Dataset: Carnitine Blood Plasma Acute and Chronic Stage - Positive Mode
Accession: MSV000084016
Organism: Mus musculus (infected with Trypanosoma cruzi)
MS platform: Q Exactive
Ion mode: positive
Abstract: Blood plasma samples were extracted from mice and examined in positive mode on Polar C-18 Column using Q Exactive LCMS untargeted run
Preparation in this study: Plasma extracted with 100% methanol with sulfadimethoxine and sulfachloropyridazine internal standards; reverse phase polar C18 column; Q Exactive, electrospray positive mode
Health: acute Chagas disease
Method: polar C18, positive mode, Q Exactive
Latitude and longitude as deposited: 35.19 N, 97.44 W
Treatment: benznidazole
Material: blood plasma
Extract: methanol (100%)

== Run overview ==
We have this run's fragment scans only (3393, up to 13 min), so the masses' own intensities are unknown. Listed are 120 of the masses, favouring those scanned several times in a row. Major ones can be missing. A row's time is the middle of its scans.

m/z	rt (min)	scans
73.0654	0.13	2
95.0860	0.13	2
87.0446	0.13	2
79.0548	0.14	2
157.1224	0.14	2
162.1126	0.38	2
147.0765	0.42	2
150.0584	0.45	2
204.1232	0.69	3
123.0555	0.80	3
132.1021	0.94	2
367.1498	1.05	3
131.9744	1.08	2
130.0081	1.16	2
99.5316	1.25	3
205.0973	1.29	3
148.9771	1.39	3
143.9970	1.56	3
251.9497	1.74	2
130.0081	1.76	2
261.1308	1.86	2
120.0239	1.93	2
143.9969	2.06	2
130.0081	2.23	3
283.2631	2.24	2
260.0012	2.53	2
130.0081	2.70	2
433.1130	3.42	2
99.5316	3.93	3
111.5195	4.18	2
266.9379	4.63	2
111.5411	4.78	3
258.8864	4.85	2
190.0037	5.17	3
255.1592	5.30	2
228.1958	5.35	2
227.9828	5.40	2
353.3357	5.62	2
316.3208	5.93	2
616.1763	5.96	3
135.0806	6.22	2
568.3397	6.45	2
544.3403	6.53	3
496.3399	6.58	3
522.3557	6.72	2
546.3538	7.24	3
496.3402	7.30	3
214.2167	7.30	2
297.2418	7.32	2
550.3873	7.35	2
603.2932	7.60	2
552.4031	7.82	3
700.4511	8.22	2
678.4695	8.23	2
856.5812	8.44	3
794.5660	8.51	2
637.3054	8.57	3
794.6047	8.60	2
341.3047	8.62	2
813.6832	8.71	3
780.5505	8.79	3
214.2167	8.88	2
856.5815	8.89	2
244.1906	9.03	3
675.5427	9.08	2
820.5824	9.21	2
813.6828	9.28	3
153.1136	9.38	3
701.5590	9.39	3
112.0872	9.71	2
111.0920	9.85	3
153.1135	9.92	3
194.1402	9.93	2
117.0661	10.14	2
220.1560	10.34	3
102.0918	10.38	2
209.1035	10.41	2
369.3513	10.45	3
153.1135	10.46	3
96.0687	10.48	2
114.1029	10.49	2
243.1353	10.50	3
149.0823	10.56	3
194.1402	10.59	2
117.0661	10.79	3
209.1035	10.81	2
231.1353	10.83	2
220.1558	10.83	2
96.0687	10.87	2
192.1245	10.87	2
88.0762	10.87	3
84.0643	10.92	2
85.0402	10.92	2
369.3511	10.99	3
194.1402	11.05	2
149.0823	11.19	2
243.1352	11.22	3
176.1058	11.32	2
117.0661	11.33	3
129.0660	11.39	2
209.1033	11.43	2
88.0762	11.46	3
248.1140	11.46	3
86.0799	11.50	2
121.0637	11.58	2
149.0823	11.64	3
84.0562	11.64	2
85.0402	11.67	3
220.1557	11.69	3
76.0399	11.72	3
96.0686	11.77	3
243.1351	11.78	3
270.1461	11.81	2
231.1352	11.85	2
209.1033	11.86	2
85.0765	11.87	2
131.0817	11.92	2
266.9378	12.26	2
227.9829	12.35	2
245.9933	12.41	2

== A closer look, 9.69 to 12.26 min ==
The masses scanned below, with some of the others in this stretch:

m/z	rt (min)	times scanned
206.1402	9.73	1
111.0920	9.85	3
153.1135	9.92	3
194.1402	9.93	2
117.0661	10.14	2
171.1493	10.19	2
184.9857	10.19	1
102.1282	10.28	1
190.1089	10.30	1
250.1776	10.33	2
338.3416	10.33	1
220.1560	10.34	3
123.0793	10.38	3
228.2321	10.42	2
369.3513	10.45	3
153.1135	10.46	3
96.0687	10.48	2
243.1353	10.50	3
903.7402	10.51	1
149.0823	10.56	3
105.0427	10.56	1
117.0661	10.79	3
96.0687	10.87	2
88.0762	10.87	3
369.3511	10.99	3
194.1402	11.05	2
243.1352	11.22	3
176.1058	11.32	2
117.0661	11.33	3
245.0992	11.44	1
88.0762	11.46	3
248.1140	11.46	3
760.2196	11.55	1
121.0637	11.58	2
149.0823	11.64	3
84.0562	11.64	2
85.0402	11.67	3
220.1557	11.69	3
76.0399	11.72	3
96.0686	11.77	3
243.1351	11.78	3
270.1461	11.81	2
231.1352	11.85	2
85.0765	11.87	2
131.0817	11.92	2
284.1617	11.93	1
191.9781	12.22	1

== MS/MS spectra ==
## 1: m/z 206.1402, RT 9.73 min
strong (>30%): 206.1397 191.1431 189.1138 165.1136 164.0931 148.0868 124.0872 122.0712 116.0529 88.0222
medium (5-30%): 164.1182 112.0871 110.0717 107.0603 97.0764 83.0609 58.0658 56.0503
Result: Best ion formula, uncertain: C10H16N5+. (p = 0.87).
Annotated peaks: 206.1397 precursor | 189.1138 C10H13N4+ | 165.1136 C8H13N4+ | 164.1182 C9H14N3+ | 164.0931 C7H10N5+ | 148.0868 C8H10N3+ | 124.0872 C6H10N3+ | 122.0712 C6H8N3+ | 112.0871 C5H10N3+ | 110.0717 C5H8N3+ | 107.0603 C6H7N2+ | 97.0764 C5H9N2+ | 83.0609 C4H7N2+ | 58.0658 C3H8N+ | 56.0503 C3H6N+

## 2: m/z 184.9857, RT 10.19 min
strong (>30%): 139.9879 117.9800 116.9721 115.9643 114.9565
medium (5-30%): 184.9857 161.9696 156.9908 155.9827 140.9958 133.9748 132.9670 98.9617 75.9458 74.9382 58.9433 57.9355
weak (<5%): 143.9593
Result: Reads as inorganic or metal-containing ion. (p = 0.80)

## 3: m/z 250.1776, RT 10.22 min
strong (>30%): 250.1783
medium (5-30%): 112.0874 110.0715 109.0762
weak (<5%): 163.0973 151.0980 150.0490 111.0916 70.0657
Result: Best ion formula, uncertain: C11H20N7+. (p = 0.67).
Ranked candidates for C11H19N7 [M+H]+: CCCNC(Cc1ncnn1CC)c1cn[nH]n1, p=0.16 | CCCNCc1cn(Cc2ncnn2CC)nn1, p=0.04 | none of these, p=0.80
Annotated peaks: 250.1783 precursor | 151.0980 C7H11N4+ | 112.0874 C5H10N3+ | 111.0916 C6H11N2+ | 110.0715 C5H8N3+ | 109.0762 C6H9N2+ | 70.0657 C4H8N+

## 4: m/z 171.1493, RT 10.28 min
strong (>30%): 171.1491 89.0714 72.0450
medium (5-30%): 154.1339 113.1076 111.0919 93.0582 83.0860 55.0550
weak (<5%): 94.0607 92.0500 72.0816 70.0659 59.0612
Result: [M+H]+ of C9H18N2O; best candidate, uncertain: 3-Cyclohexyl-1,1-dimethylurea, CN(C)C(=O)NC1CCCCC1. (p = 0.66).
Ranked candidates for C9H18N2O [M+H]+: 3-Cyclohexyl-1,1-dimethylurea, CN(C)C(=O)NC1CCCCC1, p=0.66 | none of these, p=0.34
Annotated peaks: 171.1491 precursor | 113.1076 C6H13N2+ | 111.0919 C6H11N2+ | 92.0500 C6H6N+ | 89.0714 C3H9N2O+ | 83.0860 C6H11+ | 72.0816 C4H10N+ | 72.0450 C3H6NO+ | 70.0659 C4H8N+ | 59.0612 C2H7N2+ | 55.0550 C4H7+

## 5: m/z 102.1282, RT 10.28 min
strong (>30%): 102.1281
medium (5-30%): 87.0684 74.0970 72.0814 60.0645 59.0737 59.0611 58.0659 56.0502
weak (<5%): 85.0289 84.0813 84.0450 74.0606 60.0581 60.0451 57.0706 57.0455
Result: [M+H]+ of C6H15N; best candidate, uncertain: Triethylamine, CCN(CC)CC. (p = 0.58). Class: Organonitrogen compounds.
Ranked candidates for C6H15N [M+H]+: Triethylamine, CCN(CC)CC, p=0.58 | N,N-dimethylbutylamine, CCCCN(C)C, p=0.04 | hexylamine, CCCCCCN, p=0.03 | none of these, p=0.35
Annotated peaks: 102.1281 precursor | 74.0970 C4H12N+ | 72.0814 C4H10N+ | 58.0659 C3H8N+ | 57.0706 C4H9+

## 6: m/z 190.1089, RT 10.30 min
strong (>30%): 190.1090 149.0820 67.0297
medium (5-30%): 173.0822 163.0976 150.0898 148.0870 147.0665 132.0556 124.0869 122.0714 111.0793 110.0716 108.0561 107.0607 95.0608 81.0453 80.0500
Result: Composition C9H12N5+; not identified further. A better scan would help confirm this. (p = 0.97).
Annotated peaks: 190.1090 precursor | 173.0822 C9H9N4+ | 163.0976 C8H11N4+ | 150.0898 C7H10N4+• | 149.0820 C7H9N4+ | 148.0870 C8H10N3+ | 147.0665 C7H7N4+ | 132.0556 C7H6N3+ | 124.0869 C6H10N3+ | 122.0714 C6H8N3+ | 110.0716 C5H8N3+ | 108.0561 C5H6N3+ | 107.0607 C6H7N2+ | 95.0608 C5H7N2+ | 81.0453 C4H5N2+ | 80.0500 C5H6N+ | 67.0297 C3H3N2+

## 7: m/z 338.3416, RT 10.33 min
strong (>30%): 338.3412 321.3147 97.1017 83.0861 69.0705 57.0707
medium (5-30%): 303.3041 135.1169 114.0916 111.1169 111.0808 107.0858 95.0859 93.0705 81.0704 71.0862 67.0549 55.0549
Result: C22H44NO+; most likely C22H43NO as [M+H]+. No structure assigned. (p = 0.93). Class: Fatty Acyls.
Annotated peaks: 338.3412 precursor | 321.3147 C22H41O+ | 303.3041 C22H39+ | 135.1169 C10H15+ | 114.0916 C6H12NO+ | 111.1169 C8H15+ | 111.0808 C7H11O+ | 107.0858 C8H11+ | 97.1017 C7H13+ | 95.0859 C7H11+ | 93.0705 C7H9+ | 83.0861 C6H11+ | 81.0704 C6H9+ | 71.0862 C5H11+ | 69.0705 C5H9+ | 67.0549 C5H7+ | 57.0707 C4H9+ | 55.0549 C4H7+

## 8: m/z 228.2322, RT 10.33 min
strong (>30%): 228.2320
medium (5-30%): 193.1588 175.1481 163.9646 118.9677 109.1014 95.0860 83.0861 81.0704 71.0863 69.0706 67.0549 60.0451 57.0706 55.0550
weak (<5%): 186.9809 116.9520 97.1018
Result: C14H30NO+; most likely C14H29NO as [M+H]+. No structure assigned. (p = 0.86).
Ranked candidates for C14H29NO [M+H]+: Tetradecanamide, CCCCCCCCCCCCCC(N)=O, p=0.15 | N-dodecylacetamide, CCCCCCCCCCCCNC(C)=O, p=0.07 | none of these, p=0.78
Annotated peaks: 228.2320 precursor | 109.1014 C8H13+ | 97.1018 C7H13+ | 95.0860 C7H11+ | 83.0861 C6H11+ | 81.0704 C6H9+ | 71.0863 C5H11+ | 69.0706 C5H9+ | 67.0549 C5H7+ | 60.0451 C2H6NO+ | 57.0706 C4H9+ | 55.0550 C4H7+

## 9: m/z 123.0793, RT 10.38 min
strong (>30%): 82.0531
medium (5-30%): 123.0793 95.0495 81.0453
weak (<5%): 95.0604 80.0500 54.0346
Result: Losses from the precursor: C2H4 to 95.0495. By mass alone: 95.0495 C6H7O+, 81.0453 C4H5N2+.

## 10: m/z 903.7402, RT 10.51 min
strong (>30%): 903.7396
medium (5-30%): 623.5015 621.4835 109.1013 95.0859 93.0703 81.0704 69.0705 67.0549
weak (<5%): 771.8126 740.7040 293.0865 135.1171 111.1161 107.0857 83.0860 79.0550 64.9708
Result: C57H100NaO6+; most likely C57H100O6 as [M+Na]+. No structure assigned. (p = 0.89). Class: Glycerolipids.
Annotated peaks: 903.7396 precursor | 623.5015 C39H68NaO4+ | 135.1171 C10H15+ | 109.1013 C8H13+ | 107.0857 C8H11+ | 95.0859 C7H11+ | 93.0703 C7H9+ | 83.0860 C6H11+ | 81.0704 C6H9+ | 79.0550 C6H7+ | 69.0705 C5H9+ | 67.0549 C5H7+

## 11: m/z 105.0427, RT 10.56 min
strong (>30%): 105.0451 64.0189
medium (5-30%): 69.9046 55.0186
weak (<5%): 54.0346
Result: No annotation.

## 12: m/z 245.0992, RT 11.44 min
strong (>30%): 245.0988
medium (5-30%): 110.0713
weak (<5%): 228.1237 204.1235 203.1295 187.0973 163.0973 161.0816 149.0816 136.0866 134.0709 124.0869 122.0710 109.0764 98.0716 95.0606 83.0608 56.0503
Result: By mass alone: 136.0866 C7H10N3+, 124.0869 C6H10N3+, 122.0710 C6H8N3+, 110.0713 C5H8N3+, 95.0606 C5H7N2+. Commonly read as 110.0713 (histidine immonium), though other structures fit.

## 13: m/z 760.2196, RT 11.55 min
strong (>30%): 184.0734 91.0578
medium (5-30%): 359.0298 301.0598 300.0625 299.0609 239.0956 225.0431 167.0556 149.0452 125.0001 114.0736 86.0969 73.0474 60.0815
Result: Reads as siloxane background ion. A better scan would help confirm this. (p = 0.93)

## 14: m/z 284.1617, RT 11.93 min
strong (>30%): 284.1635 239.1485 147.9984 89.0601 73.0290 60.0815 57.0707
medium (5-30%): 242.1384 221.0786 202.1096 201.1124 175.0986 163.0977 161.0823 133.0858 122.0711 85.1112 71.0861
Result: By mass alone: 122.0711 C6H8N3+, 89.0601 C4H9O2+, 73.0290 C3H5O2+, 71.0861 C5H11+, 60.0815 C3H10N+, 57.0707 C4H9+. Commonly read as 89.0601 (polyethylene glycol unit), though other structures fit.

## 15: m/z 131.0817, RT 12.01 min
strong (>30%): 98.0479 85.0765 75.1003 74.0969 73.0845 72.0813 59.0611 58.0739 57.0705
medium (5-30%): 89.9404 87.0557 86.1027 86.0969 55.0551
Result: C5H11N2O2+; most likely C5H10N2O2 as [M+H]+. No structure assigned. (p = 0.83).
Annotated peaks: 87.0557 C3H7N2O+ | 85.0765 C4H9N2+ | 72.0813 C4H10N+ | 59.0611 C2H7N2+ | 57.0705 C4H9+ | 55.0551 C4H7+

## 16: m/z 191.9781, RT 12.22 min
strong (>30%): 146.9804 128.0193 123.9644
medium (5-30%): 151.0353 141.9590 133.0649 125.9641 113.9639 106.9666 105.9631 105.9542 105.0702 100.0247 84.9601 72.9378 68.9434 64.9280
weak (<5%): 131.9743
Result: Reads as inorganic or metal-containing ion. (p = 0.65)

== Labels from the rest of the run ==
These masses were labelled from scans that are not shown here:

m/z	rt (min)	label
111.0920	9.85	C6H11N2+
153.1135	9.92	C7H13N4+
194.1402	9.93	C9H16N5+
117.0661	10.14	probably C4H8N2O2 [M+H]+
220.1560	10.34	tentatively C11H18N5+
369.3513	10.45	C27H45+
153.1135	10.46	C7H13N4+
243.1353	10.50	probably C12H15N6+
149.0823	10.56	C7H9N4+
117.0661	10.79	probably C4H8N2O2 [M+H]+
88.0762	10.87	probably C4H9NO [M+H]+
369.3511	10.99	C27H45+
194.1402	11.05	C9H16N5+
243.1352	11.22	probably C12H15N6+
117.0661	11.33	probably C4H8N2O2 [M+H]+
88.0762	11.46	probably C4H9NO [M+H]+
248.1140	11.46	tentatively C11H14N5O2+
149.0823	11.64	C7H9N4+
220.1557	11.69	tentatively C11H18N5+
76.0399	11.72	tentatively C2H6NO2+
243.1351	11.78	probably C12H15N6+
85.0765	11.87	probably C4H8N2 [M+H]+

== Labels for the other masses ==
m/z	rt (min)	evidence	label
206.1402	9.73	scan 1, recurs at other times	tentatively C10H16N5+ (perhaps background, or a peak's tail)
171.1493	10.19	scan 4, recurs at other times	tentatively 3-Cyclohexyl-1,1-dimethylurea, C9H18N2O [M+H]+ (perhaps background, or a peak's tail)
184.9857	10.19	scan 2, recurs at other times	probably an inorganic or metal-containing ion (perhaps background, or a peak's tail)
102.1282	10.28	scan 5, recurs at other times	tentatively Triethylamine, C6H15N [M+H]+, usually a lab contaminant (perhaps background, or a peak's tail)
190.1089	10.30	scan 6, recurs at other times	probably C9H12N5+ (perhaps background, or a peak's tail)
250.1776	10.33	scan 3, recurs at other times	tentatively C11H20N7+ (perhaps background, or a peak's tail)
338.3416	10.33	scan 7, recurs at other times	probably C22H43NO [M+H]+ (perhaps background, or a peak's tail)
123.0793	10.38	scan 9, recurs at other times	no label (perhaps background, or a peak's tail)
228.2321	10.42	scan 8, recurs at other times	probably C14H29NO [M+H]+ (perhaps background, or a peak's tail)
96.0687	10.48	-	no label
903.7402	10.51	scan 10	probably C57H100O6 [M+Na]+
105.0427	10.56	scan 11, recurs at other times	no label (perhaps background, or a peak's tail)
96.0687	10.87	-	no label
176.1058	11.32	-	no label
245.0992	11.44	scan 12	no label
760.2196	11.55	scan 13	probably a siloxane background ion
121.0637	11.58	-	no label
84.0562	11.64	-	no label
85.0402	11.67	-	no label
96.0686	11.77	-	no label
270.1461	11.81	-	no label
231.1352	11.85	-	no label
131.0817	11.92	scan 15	probably C5H10N2O2 [M+H]+
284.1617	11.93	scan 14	no label
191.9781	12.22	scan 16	probably an inorganic or metal-containing ion